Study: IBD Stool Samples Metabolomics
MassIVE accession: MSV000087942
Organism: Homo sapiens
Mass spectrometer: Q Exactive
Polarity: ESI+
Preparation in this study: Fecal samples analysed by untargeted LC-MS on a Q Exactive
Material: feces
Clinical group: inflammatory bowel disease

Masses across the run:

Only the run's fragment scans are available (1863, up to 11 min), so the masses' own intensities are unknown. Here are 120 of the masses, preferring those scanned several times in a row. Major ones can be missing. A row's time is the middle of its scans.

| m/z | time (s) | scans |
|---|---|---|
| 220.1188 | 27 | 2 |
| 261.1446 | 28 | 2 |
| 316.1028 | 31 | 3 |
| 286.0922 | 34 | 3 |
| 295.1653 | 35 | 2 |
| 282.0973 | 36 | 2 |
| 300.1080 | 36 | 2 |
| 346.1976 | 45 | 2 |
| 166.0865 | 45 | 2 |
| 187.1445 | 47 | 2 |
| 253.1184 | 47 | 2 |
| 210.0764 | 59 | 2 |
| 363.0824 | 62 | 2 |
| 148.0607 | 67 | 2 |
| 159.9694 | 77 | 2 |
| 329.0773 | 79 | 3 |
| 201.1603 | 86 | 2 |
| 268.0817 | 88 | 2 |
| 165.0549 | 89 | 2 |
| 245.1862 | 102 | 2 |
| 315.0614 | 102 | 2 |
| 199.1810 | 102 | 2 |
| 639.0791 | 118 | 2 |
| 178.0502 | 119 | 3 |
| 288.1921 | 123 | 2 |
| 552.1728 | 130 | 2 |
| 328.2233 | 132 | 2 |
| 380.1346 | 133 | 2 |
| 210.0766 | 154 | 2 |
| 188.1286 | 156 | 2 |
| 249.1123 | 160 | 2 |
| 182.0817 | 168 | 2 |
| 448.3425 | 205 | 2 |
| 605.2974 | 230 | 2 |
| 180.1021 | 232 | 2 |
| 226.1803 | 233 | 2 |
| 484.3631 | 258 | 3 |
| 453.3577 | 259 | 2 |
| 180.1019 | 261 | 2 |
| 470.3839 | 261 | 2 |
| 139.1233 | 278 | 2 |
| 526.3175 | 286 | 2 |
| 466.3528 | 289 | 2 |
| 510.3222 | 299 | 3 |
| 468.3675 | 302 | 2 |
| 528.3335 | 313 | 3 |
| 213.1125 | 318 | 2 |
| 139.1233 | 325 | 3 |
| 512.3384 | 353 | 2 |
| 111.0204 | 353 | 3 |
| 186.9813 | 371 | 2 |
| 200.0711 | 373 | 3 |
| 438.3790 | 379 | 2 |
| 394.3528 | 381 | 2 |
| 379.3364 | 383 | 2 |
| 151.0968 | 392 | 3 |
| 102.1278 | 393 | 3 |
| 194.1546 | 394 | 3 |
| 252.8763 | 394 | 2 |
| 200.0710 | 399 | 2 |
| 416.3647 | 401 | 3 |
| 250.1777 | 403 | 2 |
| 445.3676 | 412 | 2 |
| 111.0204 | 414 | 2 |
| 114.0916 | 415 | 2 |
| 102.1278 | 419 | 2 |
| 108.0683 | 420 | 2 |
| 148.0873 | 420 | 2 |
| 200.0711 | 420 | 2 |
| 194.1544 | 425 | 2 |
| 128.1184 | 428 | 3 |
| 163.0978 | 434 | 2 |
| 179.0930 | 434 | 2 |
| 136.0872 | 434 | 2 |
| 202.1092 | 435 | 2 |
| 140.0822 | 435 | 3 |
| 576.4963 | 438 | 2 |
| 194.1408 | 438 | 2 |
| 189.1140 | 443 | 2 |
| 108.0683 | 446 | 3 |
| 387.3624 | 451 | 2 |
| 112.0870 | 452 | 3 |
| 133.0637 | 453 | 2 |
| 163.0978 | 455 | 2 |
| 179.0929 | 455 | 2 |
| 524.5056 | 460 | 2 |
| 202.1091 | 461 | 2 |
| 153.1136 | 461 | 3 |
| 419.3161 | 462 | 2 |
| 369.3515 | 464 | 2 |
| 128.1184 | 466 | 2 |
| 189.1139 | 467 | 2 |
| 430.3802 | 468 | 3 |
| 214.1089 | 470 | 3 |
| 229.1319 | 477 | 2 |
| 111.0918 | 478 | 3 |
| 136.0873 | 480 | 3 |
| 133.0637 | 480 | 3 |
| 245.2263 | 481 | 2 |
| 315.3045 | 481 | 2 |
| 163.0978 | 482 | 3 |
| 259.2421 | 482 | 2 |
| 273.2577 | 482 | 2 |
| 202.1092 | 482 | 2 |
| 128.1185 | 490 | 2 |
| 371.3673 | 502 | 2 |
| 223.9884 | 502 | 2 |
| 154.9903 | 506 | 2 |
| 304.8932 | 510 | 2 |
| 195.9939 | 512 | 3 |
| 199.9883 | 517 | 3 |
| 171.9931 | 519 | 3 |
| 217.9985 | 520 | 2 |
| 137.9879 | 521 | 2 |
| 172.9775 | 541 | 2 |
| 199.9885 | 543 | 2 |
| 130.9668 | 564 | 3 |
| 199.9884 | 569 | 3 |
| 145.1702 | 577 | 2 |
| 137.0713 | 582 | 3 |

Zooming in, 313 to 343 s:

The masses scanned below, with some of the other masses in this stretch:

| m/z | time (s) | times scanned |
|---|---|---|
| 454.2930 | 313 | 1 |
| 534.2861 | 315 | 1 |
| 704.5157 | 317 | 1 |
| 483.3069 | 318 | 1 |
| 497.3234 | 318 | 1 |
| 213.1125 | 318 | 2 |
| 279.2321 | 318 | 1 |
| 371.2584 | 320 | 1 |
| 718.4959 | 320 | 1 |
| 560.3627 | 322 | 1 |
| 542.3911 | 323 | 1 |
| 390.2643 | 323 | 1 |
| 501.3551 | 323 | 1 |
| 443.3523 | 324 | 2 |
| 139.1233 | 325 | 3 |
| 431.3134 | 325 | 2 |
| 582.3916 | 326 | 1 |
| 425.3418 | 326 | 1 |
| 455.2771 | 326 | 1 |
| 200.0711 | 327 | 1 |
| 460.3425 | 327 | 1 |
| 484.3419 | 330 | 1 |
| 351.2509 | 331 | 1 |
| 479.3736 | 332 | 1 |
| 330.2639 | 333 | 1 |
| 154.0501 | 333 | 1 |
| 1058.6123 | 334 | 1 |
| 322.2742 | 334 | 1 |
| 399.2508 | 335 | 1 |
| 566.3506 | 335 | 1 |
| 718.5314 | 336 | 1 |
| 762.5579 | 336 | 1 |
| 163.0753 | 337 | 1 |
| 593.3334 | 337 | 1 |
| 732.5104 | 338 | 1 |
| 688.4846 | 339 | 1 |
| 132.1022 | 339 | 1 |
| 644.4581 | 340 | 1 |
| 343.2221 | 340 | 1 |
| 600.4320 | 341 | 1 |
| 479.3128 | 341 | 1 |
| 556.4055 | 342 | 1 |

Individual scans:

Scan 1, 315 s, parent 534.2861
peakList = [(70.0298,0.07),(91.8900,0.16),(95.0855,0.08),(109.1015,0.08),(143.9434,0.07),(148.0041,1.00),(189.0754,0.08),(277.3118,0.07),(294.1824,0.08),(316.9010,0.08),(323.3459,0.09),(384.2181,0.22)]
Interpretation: Ion formula probably C27H45NNaO6S+.
Annotated peaks:
384.2181 C18H35NNaO4S+
294.1824 C18H25NNaO+
189.0754 C8H13O5+
109.1015 C8H13+
95.0855 C7H11+
70.0298 C3H4NO+
Candidates for C27H45NO6S [M+Na]+, with the chance of each:
CC(C1CC1C(=O)NCCS(=O)(=O)O)C1CCC2C3C(O)CC4CC(O)CCC4(C)C3CCC12C, p=0.10
not listed, p=0.90

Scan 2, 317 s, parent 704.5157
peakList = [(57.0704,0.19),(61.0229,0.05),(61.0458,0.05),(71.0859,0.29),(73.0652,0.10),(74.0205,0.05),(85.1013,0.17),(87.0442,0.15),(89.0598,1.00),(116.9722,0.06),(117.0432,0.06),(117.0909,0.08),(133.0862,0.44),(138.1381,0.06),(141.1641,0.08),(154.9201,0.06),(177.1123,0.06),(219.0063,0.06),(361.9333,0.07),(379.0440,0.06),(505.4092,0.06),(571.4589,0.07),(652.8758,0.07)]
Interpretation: Tentatively CCCCCCCCCCOCCOCCOCCOCCOCCOCCOCCOCCOCCOCCOCCOCCO or a related isomer (C34H70O13, [M+NH4]+). Likely class: Organooxygen compounds.
Annotated peaks:
571.4589 C33H63O7+
177.1123 C8H17O4+
141.1641 C10H21+
133.0862 C6H13O3+
117.0909 C6H13O2+
89.0598 C4H9O2+
87.0442 C4H7O2+
85.1013 C6H13+
73.0652 C4H9O+
71.0859 C5H11+
57.0704 C4H9+

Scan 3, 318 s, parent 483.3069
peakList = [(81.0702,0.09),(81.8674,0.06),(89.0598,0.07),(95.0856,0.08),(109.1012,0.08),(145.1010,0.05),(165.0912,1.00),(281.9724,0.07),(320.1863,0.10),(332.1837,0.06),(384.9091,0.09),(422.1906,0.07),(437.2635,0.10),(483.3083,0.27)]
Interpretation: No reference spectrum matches. Formula candidates: C25H43N2O7+ 0.51. If C25H43N2O7+: assigned product ions: 437.2635 C23H37N2O6+, 320.1863 C18H26NO4+, 165.0912 C10H13O2+, 145.1010 C11H13+, 109.1012 C8H13+, 95.0856 C7H11+, 81.0702 C6H9+.

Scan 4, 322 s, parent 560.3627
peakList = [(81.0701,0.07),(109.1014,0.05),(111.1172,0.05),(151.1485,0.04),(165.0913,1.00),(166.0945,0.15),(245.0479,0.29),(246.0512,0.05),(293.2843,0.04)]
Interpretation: Ion C29H54NO7S+, likely [M+NH4]+ of C29H50O7S; structure open. Likely class: Prenol lipids.
Annotated peaks:
293.2843 C20H37O+
245.0479 C10H13O5S+
165.0913 C10H13O2+
151.1485 C11H19+
111.1172 C8H15+
109.1014 C8H13+
81.0701 C6H9+

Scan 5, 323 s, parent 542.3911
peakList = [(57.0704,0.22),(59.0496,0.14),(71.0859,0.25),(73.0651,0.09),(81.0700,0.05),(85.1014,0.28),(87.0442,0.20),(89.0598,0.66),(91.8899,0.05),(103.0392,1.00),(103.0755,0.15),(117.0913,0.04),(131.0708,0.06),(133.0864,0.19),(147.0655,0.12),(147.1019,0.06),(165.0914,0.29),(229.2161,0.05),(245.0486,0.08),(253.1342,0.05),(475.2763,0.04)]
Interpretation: Ion C26H56NO10+, likely [M+NH4]+ of C26H52O10; structure open. Likely class: Carboxylic acids and derivatives.
Annotated peaks:
229.2161 C14H29O2+
165.0914 C10H13O2+
147.1019 C7H15O3+
147.0655 C6H11O4+
133.0864 C6H13O3+
131.0708 C6H11O3+
117.0913 C6H13O2+
103.0755 C5H11O2+
103.0392 C4H7O3+
89.0598 C4H9O2+
87.0442 C4H7O2+
85.1014 C6H13+
81.0700 C6H9+
73.0651 C4H9O+
71.0859 C5H11+
59.0496 C3H7O+
57.0704 C4H9+
Candidates for C26H52O10 [M+NH4]+, with the chance of each:
CCCCCCCCCCOCCOCCOCCOCCOCCOCCOCCOCC(=O)O, p=0.50
CCCCCCOCCOCCOCCOCCOCCOCCOCCOCC(=O)OC(C)(C)C, p=0.18
not listed, p=0.32

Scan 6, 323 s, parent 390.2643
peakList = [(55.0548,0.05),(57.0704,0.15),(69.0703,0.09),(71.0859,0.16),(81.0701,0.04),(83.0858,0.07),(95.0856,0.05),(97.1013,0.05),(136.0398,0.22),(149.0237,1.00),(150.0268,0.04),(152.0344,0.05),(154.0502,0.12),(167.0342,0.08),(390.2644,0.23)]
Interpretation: Ion formula C23H36NO4+; adduct and structure open. Likely class: Benzene and substituted derivatives.
Annotated peaks:
390.2644 C23H36NO4+ precursor
167.0342 C8H7O4+
154.0502 C7H8NO3+
152.0344 C7H6NO3+
149.0237 C8H5O3+
136.0398 C7H6NO2+
97.1013 C7H13+
95.0856 C7H11+
83.0858 C6H11+
81.0701 C6H9+
71.0859 C5H11+
69.0703 C5H9+
57.0704 C4H9+
55.0548 C4H7+

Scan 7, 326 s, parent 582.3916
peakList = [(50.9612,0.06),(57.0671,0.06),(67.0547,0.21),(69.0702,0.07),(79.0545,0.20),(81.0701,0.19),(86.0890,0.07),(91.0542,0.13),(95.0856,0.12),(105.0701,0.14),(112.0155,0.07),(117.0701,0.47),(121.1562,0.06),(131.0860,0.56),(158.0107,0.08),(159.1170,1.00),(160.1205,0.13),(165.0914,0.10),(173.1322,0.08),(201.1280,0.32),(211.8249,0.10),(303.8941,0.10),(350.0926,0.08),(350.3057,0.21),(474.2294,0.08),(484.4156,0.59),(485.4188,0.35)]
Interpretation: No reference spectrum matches. No formula scored well. Losses from the precursor: H3PO4 to 484.4156. By mass alone: 173.1322 C13H17+, 159.1170 C12H15+, 131.0860 C10H11+, 117.0701 C9H9+, 105.0701 C8H9+, 95.0856 C7H11+, 91.0542 C7H7+, 81.0701 C6H9+, 79.0545 C6H7+, 69.0702 C5H9+, 67.0547 C5H7+.

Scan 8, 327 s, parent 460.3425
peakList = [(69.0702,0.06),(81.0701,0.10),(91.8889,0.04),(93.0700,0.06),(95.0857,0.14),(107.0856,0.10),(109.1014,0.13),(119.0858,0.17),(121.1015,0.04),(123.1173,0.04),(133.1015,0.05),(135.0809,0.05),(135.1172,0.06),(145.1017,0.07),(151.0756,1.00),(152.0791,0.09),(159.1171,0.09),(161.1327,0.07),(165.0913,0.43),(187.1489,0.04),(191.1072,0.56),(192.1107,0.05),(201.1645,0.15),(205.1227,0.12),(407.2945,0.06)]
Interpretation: Ion formula C28H46NO4+; adduct and structure open. Likely class: Prenol lipids.
Annotated peaks:
407.2945 C28H39O2+ (loss of 2 H2O + NH3)
205.1227 C13H17O2+
201.1645 C15H21+
191.1072 C12H15O2+
187.1489 C14H19+
165.0913 C10H13O2+
161.1327 C12H17+
159.1171 C12H15+
151.0756 C9H11O2+
145.1017 C11H13+
135.1172 C10H15+
135.0809 C9H11O+
133.1015 C10H13+
123.1173 C9H15+
121.1015 C9H13+
119.0858 C9H11+
109.1014 C8H13+
107.0856 C8H11+
95.0857 C7H11+
93.0700 C7H9+
81.0701 C6H9+
69.0702 C5H9+

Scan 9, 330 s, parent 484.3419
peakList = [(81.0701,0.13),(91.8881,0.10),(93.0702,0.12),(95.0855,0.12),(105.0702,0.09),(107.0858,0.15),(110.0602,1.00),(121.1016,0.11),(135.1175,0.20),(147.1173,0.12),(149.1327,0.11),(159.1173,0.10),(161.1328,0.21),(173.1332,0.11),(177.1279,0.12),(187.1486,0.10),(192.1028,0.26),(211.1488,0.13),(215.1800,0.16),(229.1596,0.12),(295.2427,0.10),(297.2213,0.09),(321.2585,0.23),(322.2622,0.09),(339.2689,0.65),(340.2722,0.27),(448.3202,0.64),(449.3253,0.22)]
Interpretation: Ion C30H46NO4+, likely [M+H]+ of C30H45NO4; structure open. Likely class: Steroids and steroid derivatives.
Annotated peaks:
448.3202 C30H42NO2+ (loss of 2 H2O)
339.2689 C24H35O+
321.2585 C24H33+
297.2213 C21H29O+
295.2427 C22H31+
229.1596 C16H21O+
215.1800 C16H23+
211.1488 C16H19+
192.1028 C11H14NO2+
187.1486 C14H19+
177.1279 C12H17O+
173.1332 C13H17+
161.1328 C12H17+
159.1173 C12H15+
149.1327 C11H17+
147.1173 C11H15+
135.1175 C10H15+
121.1016 C9H13+
110.0602 C6H8NO+
107.0858 C8H11+
105.0702 C8H9+
95.0855 C7H11+
93.0702 C7H9+
81.0701 C6H9+
Candidates for C30H45NO4 [M+H]+, with the chance of each:
CC(CCC(=O)Nc1ccccc1O)C1CCC2C3CCC4CC(O)CCC4(C)C3CC(O)C12C (in silico), p=0.13
not listed, p=0.87

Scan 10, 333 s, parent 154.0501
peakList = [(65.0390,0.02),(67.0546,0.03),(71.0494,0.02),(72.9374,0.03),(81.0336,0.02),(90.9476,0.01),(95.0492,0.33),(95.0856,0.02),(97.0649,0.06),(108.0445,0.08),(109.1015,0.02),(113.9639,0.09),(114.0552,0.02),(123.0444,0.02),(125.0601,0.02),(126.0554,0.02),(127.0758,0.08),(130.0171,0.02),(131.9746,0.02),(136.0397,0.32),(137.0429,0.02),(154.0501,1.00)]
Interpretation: Ion C7H8NO3+, likely [M+H]+ of C7H7NO3; structure open.
Annotated peaks:
154.0501 C7H8NO3+ precursor
136.0397 C7H6NO2+ (loss of H2O)
126.0554 C6H8NO2+ (loss of CO)
108.0445 C6H6NO+ (loss of CH2O2)
95.0492 C6H7O+ (loss of CHNO2)
81.0336 C5H5O+ (loss of C2H3NO2)
71.0494 C4H7O+ (loss of C3HNO2)
67.0546 C5H7+ (loss of C2HNO3)
65.0390 C5H5+ (loss of C2H3NO3)
Candidates for C7H7NO3 [M+H]+, with the chance of each:
5-Aminosalicylic acid, Nc1ccc(O)c(C(=O)O)c1, p=0.17
Iso-maleimycin, O=C1NC(=O)C2=C1CC(O)C2, p=0.11
2-Amino-5-hydroxybenzoic acid, Nc1ccc(O)cc1C(=O)O, p=0.09
not listed, p=0.63

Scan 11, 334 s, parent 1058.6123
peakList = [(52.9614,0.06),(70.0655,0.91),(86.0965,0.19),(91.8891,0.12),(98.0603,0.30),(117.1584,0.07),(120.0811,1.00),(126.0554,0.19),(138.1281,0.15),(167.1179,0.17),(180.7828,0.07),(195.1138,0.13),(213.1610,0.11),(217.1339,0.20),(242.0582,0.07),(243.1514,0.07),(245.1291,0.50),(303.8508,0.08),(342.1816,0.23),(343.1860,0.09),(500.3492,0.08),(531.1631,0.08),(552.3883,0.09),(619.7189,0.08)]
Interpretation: Ion C56H84N9O9S+, likely [M+H]+ of C56H83N9O9S; structure open.
Annotated peaks:
217.1339 C13H17N2O+
213.1610 C11H21N2O2+
167.1179 C9H15N2O+
138.1281 C9H16N+
126.0554 C6H8NO2+
120.0811 C8H10N+
98.0603 C5H8NO+
86.0965 C5H12N+
70.0655 C4H8N+
Candidates for C56H83N9O9S [M+H]+, with the chance of each:
Cyclolinopeptide B, CCC(C)C1NC(=O)C(C(C)C)NC(=O)C(Cc2ccccc2)NC(=O)C(Cc2ccccc2)NC(=O)C2CCCN2C(=O)C2CCCN2C(=O)C(C(C)CC)NC(=O)C(CC(C)C)NC(=O)C(CCSC)NC1=O, p=0.28
CCC(C)C1NC(=O)C(CCSC)NC(=O)C(C(C)CC)NC(=O)C(C(C)C)NC(=O)C(Cc2ccccc2)NC(=O)C(Cc2ccccc2)NC(=O)C2CCCN2C(=O)C2CCCN2C(=O)C(C(C)CC)NC1=O, p=0.04
not listed, p=0.68

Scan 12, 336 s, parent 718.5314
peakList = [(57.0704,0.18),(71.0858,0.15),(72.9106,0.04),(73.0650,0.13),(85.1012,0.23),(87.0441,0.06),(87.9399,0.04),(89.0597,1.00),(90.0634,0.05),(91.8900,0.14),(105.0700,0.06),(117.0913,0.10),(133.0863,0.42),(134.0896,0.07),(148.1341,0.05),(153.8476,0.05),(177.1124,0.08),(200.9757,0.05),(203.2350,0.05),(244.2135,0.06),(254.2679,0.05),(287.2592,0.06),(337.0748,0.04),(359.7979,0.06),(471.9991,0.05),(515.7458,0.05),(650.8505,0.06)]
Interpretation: Ion C35H76NO13+, likely [M+NH4]+ of C35H72O13; structure open. Likely class: Organooxygen compounds.
Annotated peaks:
287.2592 C17H35O3+
177.1124 C8H17O4+
133.0863 C6H13O3+
117.0913 C6H13O2+
105.0700 C8H9+
89.0597 C4H9O2+
87.0441 C4H7O2+
85.1012 C6H13+
73.0650 C4H9O+
71.0858 C5H11+
57.0704 C4H9+
Candidates for C35H72O13 [M+NH4]+, with the chance of each:
CCCCCCCCCCCOCCOCCOCCOCCOCCOCCOCCOCCOCCOCCOCCOCCO, p=0.48
not listed, p=0.52

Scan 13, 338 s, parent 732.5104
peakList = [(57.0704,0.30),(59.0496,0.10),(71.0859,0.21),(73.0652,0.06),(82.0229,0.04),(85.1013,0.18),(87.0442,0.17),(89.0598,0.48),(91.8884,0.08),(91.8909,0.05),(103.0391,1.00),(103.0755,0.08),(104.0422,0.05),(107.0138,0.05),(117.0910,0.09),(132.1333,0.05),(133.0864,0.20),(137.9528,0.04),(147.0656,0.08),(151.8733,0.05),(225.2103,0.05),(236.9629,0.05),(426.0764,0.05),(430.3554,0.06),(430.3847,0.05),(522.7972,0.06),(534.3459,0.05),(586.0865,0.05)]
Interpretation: Ion C35H74NO14+, likely [M+NH4]+ of C35H70O14; structure open. Likely class: Carboxylic acids and derivatives.
Annotated peaks:
147.0656 C6H11O4+
133.0864 C6H13O3+
117.0910 C6H13O2+
103.0755 C5H11O2+
103.0391 C4H7O3+
89.0598 C4H9O2+
87.0442 C4H7O2+
85.1013 C6H13+
73.0652 C4H9O+
71.0859 C5H11+
59.0496 C3H7O+
57.0704 C4H9+
Candidates for C35H70O14 [M+NH4]+, with the chance of each:
CCCCCCCCCCCOCCOCCOCCOCCOCCOCCOCCOCCOCCOCCOCCOCC(=O)O (in silico), p=0.16
CCCCCCCOCCOCCOCCOCCOCCOCCOCCOCCOCCOCCOCCOCC(=O)OC(C)(C)C, p=0.05
CCCCCCCCCCOCCOCCOCCOCCOCCOCCOCCOCCOCCOCCOCCOCC(=O)OC, p=0.04
not listed, p=0.75

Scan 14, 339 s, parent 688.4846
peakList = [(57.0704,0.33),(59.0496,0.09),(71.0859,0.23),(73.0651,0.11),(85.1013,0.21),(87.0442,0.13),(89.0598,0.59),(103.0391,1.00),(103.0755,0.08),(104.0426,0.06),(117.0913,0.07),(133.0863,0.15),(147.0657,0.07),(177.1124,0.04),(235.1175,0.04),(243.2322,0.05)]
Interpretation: Ion C33H70NO13+, likely [M+NH4]+ of C33H66O13; structure open. Likely class: Carboxylic acids and derivatives.
Annotated peaks:
243.2322 C15H31O2+
235.1175 C10H19O6+
177.1124 C8H17O4+
147.0657 C6H11O4+
133.0863 C6H13O3+
117.0913 C6H13O2+
103.0755 C5H11O2+
103.0391 C4H7O3+
89.0598 C4H9O2+
87.0442 C4H7O2+
85.1013 C6H13+
73.0651 C4H9O+
71.0859 C5H11+
59.0496 C3H7O+
57.0704 C4H9+
Candidates for C33H66O13 [M+NH4]+, with the chance of each:
CCCCCCCCCCCOCCOCCOCCOCCOCCOCCOCCOCCOCCOCCOCC(=O)O (in silico), p=0.19
not listed, p=0.81

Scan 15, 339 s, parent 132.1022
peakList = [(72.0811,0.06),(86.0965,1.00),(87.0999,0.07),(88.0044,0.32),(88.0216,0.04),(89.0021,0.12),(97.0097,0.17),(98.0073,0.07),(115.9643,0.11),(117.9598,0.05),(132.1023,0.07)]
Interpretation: Ion C6H14NO2+, likely [M+H]+ of C6H13NO2; structure open. Likely class: Carboxylic acids and derivatives.
Annotated peaks:
132.1023 C6H14NO2+ precursor
86.0965 C5H12N+ (loss of CH2O2)
72.0811 C4H10N+ (loss of C2H4O2)
Candidates for C6H13NO2 [M+H]+, with the chance of each:
Leucine, CC(C)CC(N)C(=O)O, p=0.13
Isoleucine, CCC(C)C(N)C(=O)O, p=0.06
Norleucine, CCCCC(N)C(=O)O, p=0.04
not listed, p=0.77

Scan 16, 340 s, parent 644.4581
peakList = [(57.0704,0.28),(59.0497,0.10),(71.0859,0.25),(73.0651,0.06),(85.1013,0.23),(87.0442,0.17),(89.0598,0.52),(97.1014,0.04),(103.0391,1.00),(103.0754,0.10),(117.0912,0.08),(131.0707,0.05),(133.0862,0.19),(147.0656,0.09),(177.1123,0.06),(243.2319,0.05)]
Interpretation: Ion C31H66NO12+, likely [M+NH4]+ of C31H62O12; structure open. Likely class: Carboxylic acids and derivatives.
Annotated peaks:
243.2319 C15H31O2+
177.1123 C8H17O4+
147.0656 C6H11O4+
133.0862 C6H13O3+
131.0707 C6H11O3+
117.0912 C6H13O2+
103.0754 C5H11O2+
103.0391 C4H7O3+
97.1014 C7H13+
89.0598 C4H9O2+
87.0442 C4H7O2+
85.1013 C6H13+
73.0651 C4H9O+
71.0859 C5H11+
59.0497 C3H7O+
57.0704 C4H9+
Candidates for C31H62O12 [M+NH4]+, with the chance of each:
CCCCCCCCCCCOCCOCCOCCOCCOCCOCCOCCOCCOCCOCC(=O)O, p=0.49
not listed, p=0.51

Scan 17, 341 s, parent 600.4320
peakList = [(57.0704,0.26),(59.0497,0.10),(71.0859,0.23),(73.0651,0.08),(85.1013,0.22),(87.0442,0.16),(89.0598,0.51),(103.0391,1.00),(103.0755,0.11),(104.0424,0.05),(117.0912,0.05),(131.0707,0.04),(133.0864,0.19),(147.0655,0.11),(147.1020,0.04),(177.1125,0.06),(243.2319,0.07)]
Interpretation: Ion C29H62NO11+, likely [M+NH4]+ of C29H58O11; structure open.
Annotated peaks:
243.2319 C15H31O2+
177.1125 C8H17O4+
147.1020 C7H15O3+
147.0655 C6H11O4+
133.0864 C6H13O3+
131.0707 C6H11O3+
117.0912 C6H13O2+
103.0755 C5H11O2+
103.0391 C4H7O3+
89.0598 C4H9O2+
87.0442 C4H7O2+
85.1013 C6H13+
73.0651 C4H9O+
71.0859 C5H11+
59.0497 C3H7O+
57.0704 C4H9+
Candidates for C29H58O11 [M+NH4]+, with the chance of each:
CCCCCCCCCCCOCCOCCOCCOCCOCCOCCOCCOCCOCC(=O)O (in silico), p=0.19
not listed, p=0.81

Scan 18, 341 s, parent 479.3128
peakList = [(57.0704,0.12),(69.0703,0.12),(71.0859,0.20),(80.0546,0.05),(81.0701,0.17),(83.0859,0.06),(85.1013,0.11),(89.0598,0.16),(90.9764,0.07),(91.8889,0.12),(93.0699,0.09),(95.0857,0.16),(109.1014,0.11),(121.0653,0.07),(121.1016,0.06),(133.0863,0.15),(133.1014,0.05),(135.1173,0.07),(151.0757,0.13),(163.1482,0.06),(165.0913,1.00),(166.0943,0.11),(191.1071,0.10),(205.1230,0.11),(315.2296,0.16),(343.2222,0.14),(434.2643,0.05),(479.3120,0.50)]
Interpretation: Ion formula probably C29H44NaO4+. Another ion of the same compound would help confirm this.
Annotated peaks:
479.3120 C29H44NaO4+ precursor
315.2296 C19H32NaO2+
205.1230 C13H17O2+
191.1071 C12H15O2+
165.0913 C10H13O2+
163.1482 C12H19+
151.0757 C9H11O2+
135.1173 C10H15+
133.1014 C10H13+
121.1016 C9H13+
121.0653 C8H9O+
109.1014 C8H13+
95.0857 C7H11+
93.0699 C7H9+
85.1013 C6H13+
83.0859 C6H11+
81.0701 C6H9+
71.0859 C5H11+
69.0703 C5H9+
57.0704 C4H9+

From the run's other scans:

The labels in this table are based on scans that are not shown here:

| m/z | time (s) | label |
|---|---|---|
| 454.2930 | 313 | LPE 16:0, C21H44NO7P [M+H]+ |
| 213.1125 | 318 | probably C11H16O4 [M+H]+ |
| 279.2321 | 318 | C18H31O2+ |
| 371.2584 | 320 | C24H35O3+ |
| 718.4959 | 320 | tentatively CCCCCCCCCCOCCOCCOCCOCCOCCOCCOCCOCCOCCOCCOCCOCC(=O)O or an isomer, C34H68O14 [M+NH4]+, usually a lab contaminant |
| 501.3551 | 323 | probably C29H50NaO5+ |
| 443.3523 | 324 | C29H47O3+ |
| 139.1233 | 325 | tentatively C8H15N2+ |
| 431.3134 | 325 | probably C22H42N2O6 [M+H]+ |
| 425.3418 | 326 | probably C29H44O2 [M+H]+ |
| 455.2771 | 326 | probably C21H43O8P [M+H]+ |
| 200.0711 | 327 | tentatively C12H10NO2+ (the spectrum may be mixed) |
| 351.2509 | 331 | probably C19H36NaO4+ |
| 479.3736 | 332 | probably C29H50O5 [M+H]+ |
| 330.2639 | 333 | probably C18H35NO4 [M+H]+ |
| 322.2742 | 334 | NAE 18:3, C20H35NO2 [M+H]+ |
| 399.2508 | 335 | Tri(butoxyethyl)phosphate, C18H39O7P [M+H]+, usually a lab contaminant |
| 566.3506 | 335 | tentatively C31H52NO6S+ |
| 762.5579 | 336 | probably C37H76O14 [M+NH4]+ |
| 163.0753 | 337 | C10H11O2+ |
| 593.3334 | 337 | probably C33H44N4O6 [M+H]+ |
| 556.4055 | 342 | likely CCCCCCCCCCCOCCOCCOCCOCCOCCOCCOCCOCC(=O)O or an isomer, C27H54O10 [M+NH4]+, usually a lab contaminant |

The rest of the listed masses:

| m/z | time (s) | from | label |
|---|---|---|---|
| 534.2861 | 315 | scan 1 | tentatively C27H45NNaO6S+ |
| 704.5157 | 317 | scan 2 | tentatively CCCCCCCCCCOCCOCCOCCOCCOCCOCCOCCOCCOCCOCCOCCOCCO or an isomer, C34H70O13 [M+NH4]+, usually a lab contaminant |
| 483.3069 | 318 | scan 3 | unlabelled |
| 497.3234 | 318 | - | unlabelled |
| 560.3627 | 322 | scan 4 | probably C29H50O7S [M+NH4]+ |
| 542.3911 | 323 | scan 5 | probably C26H52O10 [M+NH4]+, in a PEG-type series, so probably a contaminant |
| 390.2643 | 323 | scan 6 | C23H36NO4+ |
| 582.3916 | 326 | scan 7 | unlabelled |
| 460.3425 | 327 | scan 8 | C28H46NO4+ |
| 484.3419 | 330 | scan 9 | probably C30H45NO4 [M+H]+ |
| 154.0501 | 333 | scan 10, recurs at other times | probably C7H7NO3 [M+H]+ (perhaps background, or a peak's tail) |
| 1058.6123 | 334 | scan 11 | probably C56H83N9O9S [M+H]+ |
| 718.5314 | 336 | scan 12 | probably C35H72O13 [M+NH4]+ |
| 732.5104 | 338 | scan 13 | probably C35H70O14 [M+NH4]+ |
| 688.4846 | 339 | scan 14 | probably C33H66O13 [M+NH4]+ |
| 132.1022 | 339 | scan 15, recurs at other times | probably C6H13NO2 [M+H]+ (perhaps background, or a peak's tail) |
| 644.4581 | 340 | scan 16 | probably C31H62O12 [M+NH4]+ |
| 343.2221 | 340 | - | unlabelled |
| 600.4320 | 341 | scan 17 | probably C29H58O11 [M+NH4]+ |
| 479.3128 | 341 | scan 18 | tentatively C29H44NaO4+ |